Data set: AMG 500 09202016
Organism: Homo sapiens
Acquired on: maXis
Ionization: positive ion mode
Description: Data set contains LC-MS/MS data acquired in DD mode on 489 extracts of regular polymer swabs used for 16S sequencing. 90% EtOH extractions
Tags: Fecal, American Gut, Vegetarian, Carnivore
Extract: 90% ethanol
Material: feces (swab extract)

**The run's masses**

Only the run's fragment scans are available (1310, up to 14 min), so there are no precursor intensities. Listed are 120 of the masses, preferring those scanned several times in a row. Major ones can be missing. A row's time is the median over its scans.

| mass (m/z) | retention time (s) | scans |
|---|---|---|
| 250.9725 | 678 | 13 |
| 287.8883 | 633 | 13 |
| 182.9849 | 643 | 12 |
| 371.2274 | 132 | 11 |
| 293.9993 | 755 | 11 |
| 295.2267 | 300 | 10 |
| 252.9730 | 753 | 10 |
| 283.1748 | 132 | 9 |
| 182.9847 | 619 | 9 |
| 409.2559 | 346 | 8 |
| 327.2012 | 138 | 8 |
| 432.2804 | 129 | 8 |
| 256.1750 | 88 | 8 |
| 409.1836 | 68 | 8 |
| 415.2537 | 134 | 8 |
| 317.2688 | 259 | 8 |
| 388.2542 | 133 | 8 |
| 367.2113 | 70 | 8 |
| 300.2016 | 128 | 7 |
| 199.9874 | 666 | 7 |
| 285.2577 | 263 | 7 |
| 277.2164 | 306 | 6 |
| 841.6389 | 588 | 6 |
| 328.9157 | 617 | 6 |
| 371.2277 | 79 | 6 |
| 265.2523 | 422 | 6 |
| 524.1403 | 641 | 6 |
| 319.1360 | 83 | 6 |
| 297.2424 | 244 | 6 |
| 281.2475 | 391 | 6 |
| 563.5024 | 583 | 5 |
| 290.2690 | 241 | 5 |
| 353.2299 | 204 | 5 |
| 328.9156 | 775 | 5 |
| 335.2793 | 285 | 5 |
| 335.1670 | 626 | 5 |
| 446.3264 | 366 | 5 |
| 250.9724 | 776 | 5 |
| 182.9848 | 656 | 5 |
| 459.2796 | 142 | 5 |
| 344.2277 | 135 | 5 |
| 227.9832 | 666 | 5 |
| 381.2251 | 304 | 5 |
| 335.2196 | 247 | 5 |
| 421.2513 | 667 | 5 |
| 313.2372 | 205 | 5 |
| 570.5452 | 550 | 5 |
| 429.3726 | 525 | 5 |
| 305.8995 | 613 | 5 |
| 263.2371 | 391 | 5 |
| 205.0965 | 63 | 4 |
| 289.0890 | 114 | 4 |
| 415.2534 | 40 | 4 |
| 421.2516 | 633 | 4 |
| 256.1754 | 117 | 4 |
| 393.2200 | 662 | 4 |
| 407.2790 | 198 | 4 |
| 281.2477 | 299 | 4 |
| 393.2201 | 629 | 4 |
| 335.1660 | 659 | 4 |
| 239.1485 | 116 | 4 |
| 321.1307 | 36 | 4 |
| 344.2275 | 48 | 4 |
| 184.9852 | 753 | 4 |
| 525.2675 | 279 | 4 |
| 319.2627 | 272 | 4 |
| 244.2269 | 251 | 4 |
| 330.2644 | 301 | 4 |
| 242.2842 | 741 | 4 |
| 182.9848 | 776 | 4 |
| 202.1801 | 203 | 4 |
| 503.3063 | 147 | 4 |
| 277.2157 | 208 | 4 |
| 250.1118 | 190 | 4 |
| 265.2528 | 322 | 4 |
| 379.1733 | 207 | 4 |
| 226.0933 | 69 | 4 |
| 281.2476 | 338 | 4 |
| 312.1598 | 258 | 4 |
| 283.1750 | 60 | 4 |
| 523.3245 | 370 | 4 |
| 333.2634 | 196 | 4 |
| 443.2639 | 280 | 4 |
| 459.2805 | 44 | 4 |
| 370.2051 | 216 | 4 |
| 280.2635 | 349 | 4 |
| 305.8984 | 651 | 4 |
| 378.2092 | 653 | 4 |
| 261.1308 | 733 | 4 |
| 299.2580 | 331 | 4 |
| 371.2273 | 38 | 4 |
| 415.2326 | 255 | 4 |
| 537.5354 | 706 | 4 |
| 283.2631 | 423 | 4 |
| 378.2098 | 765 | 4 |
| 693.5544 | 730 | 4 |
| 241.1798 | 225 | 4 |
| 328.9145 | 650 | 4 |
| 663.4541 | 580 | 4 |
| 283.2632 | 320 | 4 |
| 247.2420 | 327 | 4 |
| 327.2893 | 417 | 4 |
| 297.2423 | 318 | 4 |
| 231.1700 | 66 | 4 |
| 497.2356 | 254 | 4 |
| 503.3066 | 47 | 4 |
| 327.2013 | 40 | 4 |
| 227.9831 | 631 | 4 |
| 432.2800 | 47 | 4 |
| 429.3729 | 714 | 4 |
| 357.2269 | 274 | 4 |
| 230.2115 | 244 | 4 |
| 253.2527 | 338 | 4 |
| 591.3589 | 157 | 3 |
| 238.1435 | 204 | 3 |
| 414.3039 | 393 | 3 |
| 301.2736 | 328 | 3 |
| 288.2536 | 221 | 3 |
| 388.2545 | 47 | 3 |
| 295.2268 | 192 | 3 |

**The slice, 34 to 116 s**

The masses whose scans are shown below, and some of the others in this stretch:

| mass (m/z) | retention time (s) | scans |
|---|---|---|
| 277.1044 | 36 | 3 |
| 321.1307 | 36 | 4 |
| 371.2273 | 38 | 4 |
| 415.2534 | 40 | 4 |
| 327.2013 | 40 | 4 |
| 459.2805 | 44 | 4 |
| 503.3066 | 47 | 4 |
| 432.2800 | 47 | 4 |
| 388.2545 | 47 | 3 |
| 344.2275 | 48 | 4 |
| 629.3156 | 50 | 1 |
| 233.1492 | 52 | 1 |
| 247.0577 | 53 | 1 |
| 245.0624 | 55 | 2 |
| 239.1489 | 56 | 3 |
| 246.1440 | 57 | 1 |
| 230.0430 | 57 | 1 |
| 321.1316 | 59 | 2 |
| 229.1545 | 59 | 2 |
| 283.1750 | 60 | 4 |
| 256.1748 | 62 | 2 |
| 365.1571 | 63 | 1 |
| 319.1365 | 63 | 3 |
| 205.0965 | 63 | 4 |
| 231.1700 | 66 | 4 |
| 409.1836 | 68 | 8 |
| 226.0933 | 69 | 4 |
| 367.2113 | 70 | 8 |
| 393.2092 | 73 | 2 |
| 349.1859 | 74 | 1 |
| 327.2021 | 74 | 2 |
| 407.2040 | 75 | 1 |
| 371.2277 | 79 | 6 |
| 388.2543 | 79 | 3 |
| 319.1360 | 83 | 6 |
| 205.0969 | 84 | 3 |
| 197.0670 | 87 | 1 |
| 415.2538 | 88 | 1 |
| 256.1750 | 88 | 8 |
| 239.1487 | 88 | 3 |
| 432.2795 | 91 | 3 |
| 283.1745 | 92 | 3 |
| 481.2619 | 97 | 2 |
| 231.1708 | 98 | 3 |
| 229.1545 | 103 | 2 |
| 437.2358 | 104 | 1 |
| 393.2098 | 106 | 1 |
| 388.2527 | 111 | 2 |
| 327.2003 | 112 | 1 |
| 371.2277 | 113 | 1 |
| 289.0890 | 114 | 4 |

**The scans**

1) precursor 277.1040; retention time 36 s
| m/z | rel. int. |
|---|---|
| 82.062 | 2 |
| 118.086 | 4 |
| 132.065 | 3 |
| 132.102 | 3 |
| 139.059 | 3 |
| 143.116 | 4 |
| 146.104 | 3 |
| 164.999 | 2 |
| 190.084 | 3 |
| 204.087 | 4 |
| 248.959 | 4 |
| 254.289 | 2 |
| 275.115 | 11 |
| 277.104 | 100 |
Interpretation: By mass alone: 132.065 C5H10NO3+, 118.086 C5H12NO2+.

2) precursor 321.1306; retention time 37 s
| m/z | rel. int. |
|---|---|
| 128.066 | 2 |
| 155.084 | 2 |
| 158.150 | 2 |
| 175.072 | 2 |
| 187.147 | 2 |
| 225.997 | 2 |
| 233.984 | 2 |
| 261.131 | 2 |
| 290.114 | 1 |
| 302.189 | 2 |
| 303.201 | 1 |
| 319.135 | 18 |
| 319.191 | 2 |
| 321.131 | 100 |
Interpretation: Unknown.

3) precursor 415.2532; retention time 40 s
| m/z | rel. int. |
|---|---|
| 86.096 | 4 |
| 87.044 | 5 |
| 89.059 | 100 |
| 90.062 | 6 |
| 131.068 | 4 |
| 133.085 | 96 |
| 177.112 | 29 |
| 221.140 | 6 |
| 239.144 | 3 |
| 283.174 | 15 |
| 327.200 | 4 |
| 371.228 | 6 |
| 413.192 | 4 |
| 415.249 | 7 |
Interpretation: Composition C18H39O10+; not identified further. Confidence 0.99. Class: Organooxygen compounds. Possibly formed in the source.
Peaks:
87.044 = C4H7O2+
89.059 = C4H9O2+
133.085 = C6H13O3+
177.112 = C8H17O4+
283.174 = C12H27O7+
327.200 = C14H31O8+ loss of C4H8O2
415.249 = precursor

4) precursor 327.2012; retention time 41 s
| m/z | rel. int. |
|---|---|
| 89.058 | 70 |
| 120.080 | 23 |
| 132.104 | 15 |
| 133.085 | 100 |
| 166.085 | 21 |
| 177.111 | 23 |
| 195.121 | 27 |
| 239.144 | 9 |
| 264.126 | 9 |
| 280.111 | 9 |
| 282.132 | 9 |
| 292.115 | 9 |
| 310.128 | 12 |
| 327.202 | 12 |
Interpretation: By mass alone: 133.085 C6H13O3+, 120.080 C8H10N+. Often a marker: 133.085 (polyethylene glycol unit), 120.080 (phenylalanine immonium); isomers are possible.

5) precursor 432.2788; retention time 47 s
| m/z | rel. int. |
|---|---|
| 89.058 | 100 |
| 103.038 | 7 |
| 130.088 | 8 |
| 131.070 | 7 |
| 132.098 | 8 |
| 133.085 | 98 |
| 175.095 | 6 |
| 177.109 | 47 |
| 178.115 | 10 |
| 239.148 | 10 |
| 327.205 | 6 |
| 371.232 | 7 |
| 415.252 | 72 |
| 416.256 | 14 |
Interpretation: Tentative composition C18H42NO10+. A better scan would help confirm this. Confidence 0.78.
Peaks:
89.058 = C4H9O2+
103.038 = C4H7O3+
131.070 = C6H11O3+
133.085 = C6H13O3+
175.095 = C8H15O4+
239.148 = C10H23O6+
415.252 = C18H39O10+ loss of NH3

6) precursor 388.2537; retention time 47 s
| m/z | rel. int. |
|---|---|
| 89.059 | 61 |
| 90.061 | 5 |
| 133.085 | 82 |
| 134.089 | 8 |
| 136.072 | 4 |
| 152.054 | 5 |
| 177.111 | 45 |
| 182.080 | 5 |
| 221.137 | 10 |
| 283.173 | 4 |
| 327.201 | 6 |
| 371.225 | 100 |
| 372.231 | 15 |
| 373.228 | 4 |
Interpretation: Likely Octaethylene glycol, OCCOCCOCCOCCOCCOCCOCCOCCO (C16H34O9, [M+NH4]+). Confidence 0.88.
Peaks:
89.059 = C4H9O2+ (piece *CCOCCO)
133.085 = C6H13O3+ (piece *CCOCCOCCO)
177.111 = C8H17O4+ (piece *CCOCCOCCOCCO)
182.080 = C9H12NO3+
283.173 = C12H27O7+ (piece *OCCOCCOCCOCCOCCOCCO)
327.201 = C14H31O8+ (piece *OCCOCCOCCOCCOCCOCCOCCO)
371.225 = C16H35O9+ loss of NH3
Ranked candidates for C16H34O9 [M+NH4]+:
Octaethylene glycol, OCCOCCOCCOCCOCCOCCOCCOCCO 0.88
not listed 0.12

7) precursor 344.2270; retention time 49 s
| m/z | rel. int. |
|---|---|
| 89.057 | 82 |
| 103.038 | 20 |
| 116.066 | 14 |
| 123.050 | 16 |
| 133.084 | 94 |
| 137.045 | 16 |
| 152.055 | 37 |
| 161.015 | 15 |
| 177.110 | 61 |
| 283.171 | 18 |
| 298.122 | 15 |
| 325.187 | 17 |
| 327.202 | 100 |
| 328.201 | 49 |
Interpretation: Tentative composition C14H34NO8+. Much of the strong signal is not assigned to this ion.

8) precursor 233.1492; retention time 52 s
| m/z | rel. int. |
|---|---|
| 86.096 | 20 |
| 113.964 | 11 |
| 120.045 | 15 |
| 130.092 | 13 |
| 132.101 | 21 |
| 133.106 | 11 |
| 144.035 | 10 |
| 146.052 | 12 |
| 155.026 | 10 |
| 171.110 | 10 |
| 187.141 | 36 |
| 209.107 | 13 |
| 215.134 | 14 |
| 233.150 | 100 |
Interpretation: Tentative composition C10H21N2O4+.

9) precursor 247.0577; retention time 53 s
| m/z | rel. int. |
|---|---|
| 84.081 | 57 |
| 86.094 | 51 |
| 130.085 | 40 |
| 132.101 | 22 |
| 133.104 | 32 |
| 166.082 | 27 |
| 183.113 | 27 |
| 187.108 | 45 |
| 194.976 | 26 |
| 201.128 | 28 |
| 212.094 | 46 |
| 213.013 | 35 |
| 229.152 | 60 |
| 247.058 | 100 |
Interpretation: By mass alone: 84.081 C5H10N+. Often a marker: 84.081 (lysine or pipecolate immonium); isomers are possible.

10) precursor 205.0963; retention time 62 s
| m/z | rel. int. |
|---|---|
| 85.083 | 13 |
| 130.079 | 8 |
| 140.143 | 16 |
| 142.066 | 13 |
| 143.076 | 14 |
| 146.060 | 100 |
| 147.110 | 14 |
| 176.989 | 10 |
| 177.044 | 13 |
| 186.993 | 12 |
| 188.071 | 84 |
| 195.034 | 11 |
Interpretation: Likely Tryptophan, NC(Cc1c[nH]c2ccccc12)C(=O)O (C11H12N2O2, [M+H]+). Confidence 0.75. Class: Indoles and derivatives. A better scan would help confirm this.
Peaks:
146.060 = C9H8NO+ loss of C2H5NO
188.071 = C11H10NO2+ loss of NH3
Ranked candidates for C11H12N2O2 [M+H]+:
Tryptophan, NC(Cc1c[nH]c2ccccc12)C(=O)O 0.75
not listed 0.25

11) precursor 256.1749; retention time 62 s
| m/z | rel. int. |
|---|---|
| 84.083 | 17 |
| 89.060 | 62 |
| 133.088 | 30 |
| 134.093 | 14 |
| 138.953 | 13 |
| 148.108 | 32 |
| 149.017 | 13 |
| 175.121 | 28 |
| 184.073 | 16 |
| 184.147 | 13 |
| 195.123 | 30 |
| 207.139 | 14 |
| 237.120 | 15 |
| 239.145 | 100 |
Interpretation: Unknown.

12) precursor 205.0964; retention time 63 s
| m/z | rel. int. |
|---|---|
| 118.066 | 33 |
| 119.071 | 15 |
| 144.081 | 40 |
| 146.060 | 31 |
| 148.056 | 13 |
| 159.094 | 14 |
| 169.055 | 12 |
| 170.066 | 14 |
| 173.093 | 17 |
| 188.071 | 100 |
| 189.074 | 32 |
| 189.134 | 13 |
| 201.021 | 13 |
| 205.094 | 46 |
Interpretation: Composition C11H13N2O2+; not identified further. A better scan would help confirm this.

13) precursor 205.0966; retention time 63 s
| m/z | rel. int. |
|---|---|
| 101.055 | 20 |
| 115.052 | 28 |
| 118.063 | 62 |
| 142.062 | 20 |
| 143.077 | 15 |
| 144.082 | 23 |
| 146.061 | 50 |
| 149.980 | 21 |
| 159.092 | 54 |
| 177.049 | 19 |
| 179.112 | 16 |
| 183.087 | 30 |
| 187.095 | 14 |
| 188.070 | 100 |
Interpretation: Likely formula C11H12N2O2 ([M+H]+, ion C11H13N2O2+).

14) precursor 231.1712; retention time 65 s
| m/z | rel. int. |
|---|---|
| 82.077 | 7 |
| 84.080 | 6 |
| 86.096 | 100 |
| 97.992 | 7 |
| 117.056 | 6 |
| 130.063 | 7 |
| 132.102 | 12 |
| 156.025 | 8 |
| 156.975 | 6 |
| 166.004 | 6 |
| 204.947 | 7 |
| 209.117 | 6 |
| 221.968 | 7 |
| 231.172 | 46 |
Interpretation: Tentatively H-Ile-Val-OH, CCC(C)C(N)C(=O)NC(C(=O)O)C(C)C or a related isomer (C11H22N2O3, [M+H]+). Confidence 0.52. Class: Carboxylic acids and derivatives. A better scan would help confirm this.
Peaks:
84.080 = C5H10N+
86.096 = C5H12N+
132.102 = C6H14NO2+ loss of C5H9NO
Ranked candidates for C11H22N2O3 [M+H]+:
H-Ile-Val-OH, CCC(C)C(N)C(=O)NC(C(=O)O)C(C)C 0.47
Leucylvaline, CC(C)CC(N)C(=O)NC(C(=O)O)C(C)C 0.06
not listed 0.47

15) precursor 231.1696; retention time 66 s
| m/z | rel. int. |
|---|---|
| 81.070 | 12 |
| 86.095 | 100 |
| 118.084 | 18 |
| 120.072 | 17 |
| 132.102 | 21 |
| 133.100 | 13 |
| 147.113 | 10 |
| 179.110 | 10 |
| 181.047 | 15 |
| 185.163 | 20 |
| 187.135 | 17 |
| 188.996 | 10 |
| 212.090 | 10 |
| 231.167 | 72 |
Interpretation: Precursor loses CH2O2 to 185.163. By mass alone: 147.113 C6H15N2O2+, 132.102 C6H14NO2+, 81.070 C6H9+.

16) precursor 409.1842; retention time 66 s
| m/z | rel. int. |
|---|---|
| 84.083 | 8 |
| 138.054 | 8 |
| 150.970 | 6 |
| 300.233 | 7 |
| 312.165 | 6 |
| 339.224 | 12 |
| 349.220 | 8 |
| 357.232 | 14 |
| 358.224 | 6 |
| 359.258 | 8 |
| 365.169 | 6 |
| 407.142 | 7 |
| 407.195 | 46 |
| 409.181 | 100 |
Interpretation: By mass alone: 138.054 C7H8NO2+.

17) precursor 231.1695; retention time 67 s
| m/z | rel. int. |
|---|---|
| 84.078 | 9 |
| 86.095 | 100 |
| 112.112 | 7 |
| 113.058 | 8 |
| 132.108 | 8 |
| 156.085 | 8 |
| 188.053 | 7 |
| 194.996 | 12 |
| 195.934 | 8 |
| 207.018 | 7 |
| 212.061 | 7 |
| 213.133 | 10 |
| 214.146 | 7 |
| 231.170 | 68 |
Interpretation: Tentatively H-Ile-Val-OH, CCC(C)C(N)C(=O)NC(C(=O)O)C(C)C or a related isomer (C11H22N2O3, [M+H]+). A better scan would help confirm this. Confidence 0.54.
Peaks:
86.095 = C5H12N+
112.112 = C7H14N+
113.058 = C6H9O2+
231.170 = precursor
Ranked candidates for C11H22N2O3 [M+H]+:
H-Ile-Val-OH, CCC(C)C(N)C(=O)NC(C(=O)O)C(C)C 0.47
Leucylvaline, CC(C)CC(N)C(=O)NC(C(=O)O)C(C)C 0.06
not listed 0.47

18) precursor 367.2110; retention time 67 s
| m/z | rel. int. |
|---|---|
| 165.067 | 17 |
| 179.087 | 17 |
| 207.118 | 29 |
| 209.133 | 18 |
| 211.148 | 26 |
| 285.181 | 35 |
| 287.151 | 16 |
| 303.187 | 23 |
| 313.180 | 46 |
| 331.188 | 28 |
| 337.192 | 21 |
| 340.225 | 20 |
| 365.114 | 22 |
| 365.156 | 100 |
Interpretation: Tentative composition C20H31O6+. Much of the strong signal is not assigned to this ion.

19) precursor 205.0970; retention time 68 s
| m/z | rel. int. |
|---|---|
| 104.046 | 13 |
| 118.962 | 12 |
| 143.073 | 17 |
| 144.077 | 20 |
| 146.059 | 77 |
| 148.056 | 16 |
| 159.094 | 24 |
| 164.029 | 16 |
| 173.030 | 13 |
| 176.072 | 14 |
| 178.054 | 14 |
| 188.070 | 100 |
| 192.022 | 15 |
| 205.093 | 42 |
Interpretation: Likely formula C11H12N2O2 ([M+H]+, ion C11H13N2O2+). Confidence 0.81.
Peaks:
143.073 = C10H9N+•
146.059 = C9H8NO+ loss of C2H5NO
188.070 = C11H10NO2+ loss of NH3
Ranked candidates for C11H12N2O2 [M+H]+:
Tryptophan, NC(Cc1c[nH]c2ccccc12)C(=O)O 0.22
not listed 0.78

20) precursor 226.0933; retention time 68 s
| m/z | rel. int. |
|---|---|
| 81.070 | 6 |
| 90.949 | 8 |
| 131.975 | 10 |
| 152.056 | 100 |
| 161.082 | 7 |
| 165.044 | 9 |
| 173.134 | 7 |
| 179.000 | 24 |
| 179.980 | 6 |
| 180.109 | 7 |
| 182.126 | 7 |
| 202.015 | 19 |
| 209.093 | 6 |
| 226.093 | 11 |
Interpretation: Tentatively Acyclovir, Nc1nc(O)c2ncn(COCCO)c2n1 or a related isomer (C8H11N5O3, [M+H]+). Confidence 0.55.
Peaks:
152.056 = C5H6N5O+ loss of C3H6O2
226.093 = precursor
Ranked candidates for C8H11N5O3 [M+H]+:
Acyclovir, Nc1nc(O)c2ncn(COCCO)c2n1 0.33
2-amino-7-(2-hydroxyethoxymethyl)-1H-purin-6-one, Nc1nc2ncn(COCCO)c2c(=O)[nH]1 0.04
not listed 0.63

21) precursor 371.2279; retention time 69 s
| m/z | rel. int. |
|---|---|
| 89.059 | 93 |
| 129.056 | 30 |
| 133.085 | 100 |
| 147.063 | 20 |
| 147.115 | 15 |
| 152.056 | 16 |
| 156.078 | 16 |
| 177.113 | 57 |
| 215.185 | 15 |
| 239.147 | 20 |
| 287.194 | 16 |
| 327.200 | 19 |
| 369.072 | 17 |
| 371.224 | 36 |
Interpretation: Tentative composition C16H35O9+. A better scan would help confirm this.

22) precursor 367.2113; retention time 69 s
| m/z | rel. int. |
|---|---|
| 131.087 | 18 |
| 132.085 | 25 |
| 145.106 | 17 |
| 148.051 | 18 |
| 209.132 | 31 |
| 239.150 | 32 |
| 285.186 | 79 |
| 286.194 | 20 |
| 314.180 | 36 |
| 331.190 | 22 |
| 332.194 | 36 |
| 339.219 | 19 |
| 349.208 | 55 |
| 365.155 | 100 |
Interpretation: Tentative composition C20H31O6+. Much of the strong signal is not assigned to this ion.

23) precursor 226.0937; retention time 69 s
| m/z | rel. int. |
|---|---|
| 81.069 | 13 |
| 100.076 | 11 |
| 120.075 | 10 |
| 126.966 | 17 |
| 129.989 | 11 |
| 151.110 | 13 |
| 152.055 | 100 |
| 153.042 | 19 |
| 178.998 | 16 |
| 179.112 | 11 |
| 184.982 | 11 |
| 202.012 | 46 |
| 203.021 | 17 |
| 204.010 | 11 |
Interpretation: Tentative composition C8H12N5O3+. Much of the strong signal is not assigned to this ion.

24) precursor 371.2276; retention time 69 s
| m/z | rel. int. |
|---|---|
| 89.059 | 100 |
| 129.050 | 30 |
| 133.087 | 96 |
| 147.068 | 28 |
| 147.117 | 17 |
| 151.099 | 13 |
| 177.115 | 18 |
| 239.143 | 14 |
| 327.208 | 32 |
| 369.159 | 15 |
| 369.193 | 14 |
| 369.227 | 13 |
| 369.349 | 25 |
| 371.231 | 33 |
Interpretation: Tentative composition C16H35O9+. Much of the strong signal is not assigned to this ion.

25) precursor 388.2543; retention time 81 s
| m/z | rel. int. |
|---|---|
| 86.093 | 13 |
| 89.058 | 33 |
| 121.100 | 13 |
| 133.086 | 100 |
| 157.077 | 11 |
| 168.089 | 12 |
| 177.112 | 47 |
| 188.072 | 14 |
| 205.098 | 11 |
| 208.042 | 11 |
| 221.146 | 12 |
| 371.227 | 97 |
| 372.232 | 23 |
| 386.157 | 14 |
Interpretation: Likely Octaethylene glycol, OCCOCCOCCOCCOCCOCCOCCOCCO (C16H34O9, [M+NH4]+). Confidence 0.85.
Peaks:
121.100 = C9H13+
133.086 = C6H13O3+ (piece *CCOCCOCCO)
177.112 = C8H17O4+ (piece *CCOCCOCCOCCO)
371.227 = C16H35O9+ loss of NH3
Ranked candidates for C16H34O9 [M+NH4]+:
Octaethylene glycol, OCCOCCOCCOCCOCCOCCOCCOCCO 0.85
not listed 0.15

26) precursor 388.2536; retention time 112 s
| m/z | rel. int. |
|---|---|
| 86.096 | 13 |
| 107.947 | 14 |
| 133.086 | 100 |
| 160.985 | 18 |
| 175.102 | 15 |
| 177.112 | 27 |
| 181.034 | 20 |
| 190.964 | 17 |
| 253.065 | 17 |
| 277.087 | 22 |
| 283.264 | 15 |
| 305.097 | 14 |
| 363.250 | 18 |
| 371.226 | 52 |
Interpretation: Likely Octaethylene glycol, OCCOCCOCCOCCOCCOCCOCCOCCO (C16H34O9, [M+NH4]+). Much of the strong signal is not assigned to this ion.

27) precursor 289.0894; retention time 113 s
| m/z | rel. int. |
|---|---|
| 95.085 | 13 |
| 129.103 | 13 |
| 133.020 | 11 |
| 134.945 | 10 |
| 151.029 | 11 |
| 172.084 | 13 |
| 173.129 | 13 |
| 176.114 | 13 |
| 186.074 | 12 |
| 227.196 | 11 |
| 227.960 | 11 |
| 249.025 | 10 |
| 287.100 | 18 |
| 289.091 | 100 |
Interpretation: By mass alone: 95.085 C7H11+.

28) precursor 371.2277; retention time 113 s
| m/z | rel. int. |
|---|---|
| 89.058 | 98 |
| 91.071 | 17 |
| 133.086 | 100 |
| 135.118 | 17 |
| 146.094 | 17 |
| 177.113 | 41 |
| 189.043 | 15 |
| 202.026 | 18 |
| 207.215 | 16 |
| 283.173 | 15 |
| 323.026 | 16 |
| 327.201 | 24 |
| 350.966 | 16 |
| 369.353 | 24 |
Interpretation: By mass alone: 133.086 C6H13O3+. Often a marker: 133.086 (polyethylene glycol unit); isomers are possible.

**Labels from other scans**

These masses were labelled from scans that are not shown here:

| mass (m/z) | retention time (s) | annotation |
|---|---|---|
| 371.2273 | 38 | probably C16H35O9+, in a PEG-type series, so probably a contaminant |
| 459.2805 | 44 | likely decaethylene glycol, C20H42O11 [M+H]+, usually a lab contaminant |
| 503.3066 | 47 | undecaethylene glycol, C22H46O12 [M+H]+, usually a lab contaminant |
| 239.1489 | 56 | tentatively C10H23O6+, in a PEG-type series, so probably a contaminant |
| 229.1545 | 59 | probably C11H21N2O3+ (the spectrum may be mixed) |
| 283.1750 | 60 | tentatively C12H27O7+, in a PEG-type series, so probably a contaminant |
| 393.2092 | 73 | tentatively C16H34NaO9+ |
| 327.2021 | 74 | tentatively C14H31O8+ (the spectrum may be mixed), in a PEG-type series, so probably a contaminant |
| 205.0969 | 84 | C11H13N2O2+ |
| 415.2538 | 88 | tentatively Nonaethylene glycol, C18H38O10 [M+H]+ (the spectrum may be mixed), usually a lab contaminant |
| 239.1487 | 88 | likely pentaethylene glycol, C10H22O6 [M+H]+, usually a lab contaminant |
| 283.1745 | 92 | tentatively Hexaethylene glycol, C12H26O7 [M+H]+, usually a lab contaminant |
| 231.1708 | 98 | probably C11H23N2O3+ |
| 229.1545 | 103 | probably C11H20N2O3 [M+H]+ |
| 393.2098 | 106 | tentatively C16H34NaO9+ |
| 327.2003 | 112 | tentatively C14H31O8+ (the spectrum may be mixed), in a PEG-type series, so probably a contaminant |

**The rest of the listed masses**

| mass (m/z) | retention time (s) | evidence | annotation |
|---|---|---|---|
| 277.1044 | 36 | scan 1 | not assigned |
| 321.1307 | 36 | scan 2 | not assigned |
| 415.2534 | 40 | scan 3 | C18H39O10+, in a PEG-type series, so probably a contaminant |
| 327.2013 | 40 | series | likely an ethoxylated polymer, one of a series 44.026 Da apart in neutral mass |
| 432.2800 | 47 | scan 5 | tentatively C18H42NO10+ |
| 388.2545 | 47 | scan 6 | likely Octaethylene glycol, C16H34O9 [M+NH4]+, usually a lab contaminant |
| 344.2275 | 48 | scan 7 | tentatively C14H34NO8+ (the spectrum may be mixed) |
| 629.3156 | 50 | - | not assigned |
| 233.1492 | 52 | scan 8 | tentatively C10H21N2O4+ |
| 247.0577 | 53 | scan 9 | not assigned |
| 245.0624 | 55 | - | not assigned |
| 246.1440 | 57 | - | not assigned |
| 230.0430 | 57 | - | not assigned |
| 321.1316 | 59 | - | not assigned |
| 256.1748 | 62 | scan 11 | not assigned |
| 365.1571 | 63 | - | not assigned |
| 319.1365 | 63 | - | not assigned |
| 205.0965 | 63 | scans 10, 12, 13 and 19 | likely Tryptophan, C11H12N2O2 [M+H]+ |
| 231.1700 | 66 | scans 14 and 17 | tentatively H-Ile-Val-OH or an isomer, C11H22N2O3 [M+H]+ |
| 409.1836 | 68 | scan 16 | not assigned |
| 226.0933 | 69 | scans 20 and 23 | tentatively Acyclovir or an isomer, C8H11N5O3 [M+H]+ |
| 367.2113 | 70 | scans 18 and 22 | tentatively C20H31O6+ (the spectrum may be mixed) |
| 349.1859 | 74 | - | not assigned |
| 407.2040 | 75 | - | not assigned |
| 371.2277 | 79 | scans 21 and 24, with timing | probably [M+H]+ of the molecule that gives 388.2543 (likely Octaethylene glycol), usually a lab contaminant |
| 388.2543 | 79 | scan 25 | likely Octaethylene glycol, C16H34O9 [M+NH4]+, usually a lab contaminant |
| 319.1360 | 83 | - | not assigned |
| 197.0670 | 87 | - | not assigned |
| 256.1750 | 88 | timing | probably [M+NH4]+ of the molecule that gives 239.1487 (likely pentaethylene glycol), usually a lab contaminant |
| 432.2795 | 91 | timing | probably [M+NH4]+ of the molecule that gives 415.2538 (tentatively Nonaethylene glycol), usually a lab contaminant |
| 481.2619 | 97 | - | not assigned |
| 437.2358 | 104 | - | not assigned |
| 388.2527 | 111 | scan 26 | likely Octaethylene glycol, C16H34O9 [M+NH4]+ (the spectrum may be mixed), usually a lab contaminant |
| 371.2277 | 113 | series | likely an ethoxylated polymer, one of a series 44.026 Da apart in neutral mass |
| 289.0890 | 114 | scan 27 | not assigned |

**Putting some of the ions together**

- At 79 s, 2 masses probably come from one molecule, likely Octaethylene glycol (C16H34O9), usually a lab contaminant: 388.2543 [M+NH4]+ and 371.2277 [M+H]+.
- At 88 s, 2 masses probably come from one molecule, tentatively Nonaethylene glycol (C18H38O10), usually a lab contaminant: 415.2538 [M+H]+ and 432.2795 [M+NH4]+.
- At 88 s, 2 masses probably come from one molecule, likely pentaethylene glycol (C10H22O6), usually a lab contaminant: 239.1487 [M+H]+ and 256.1750 [M+NH4]+.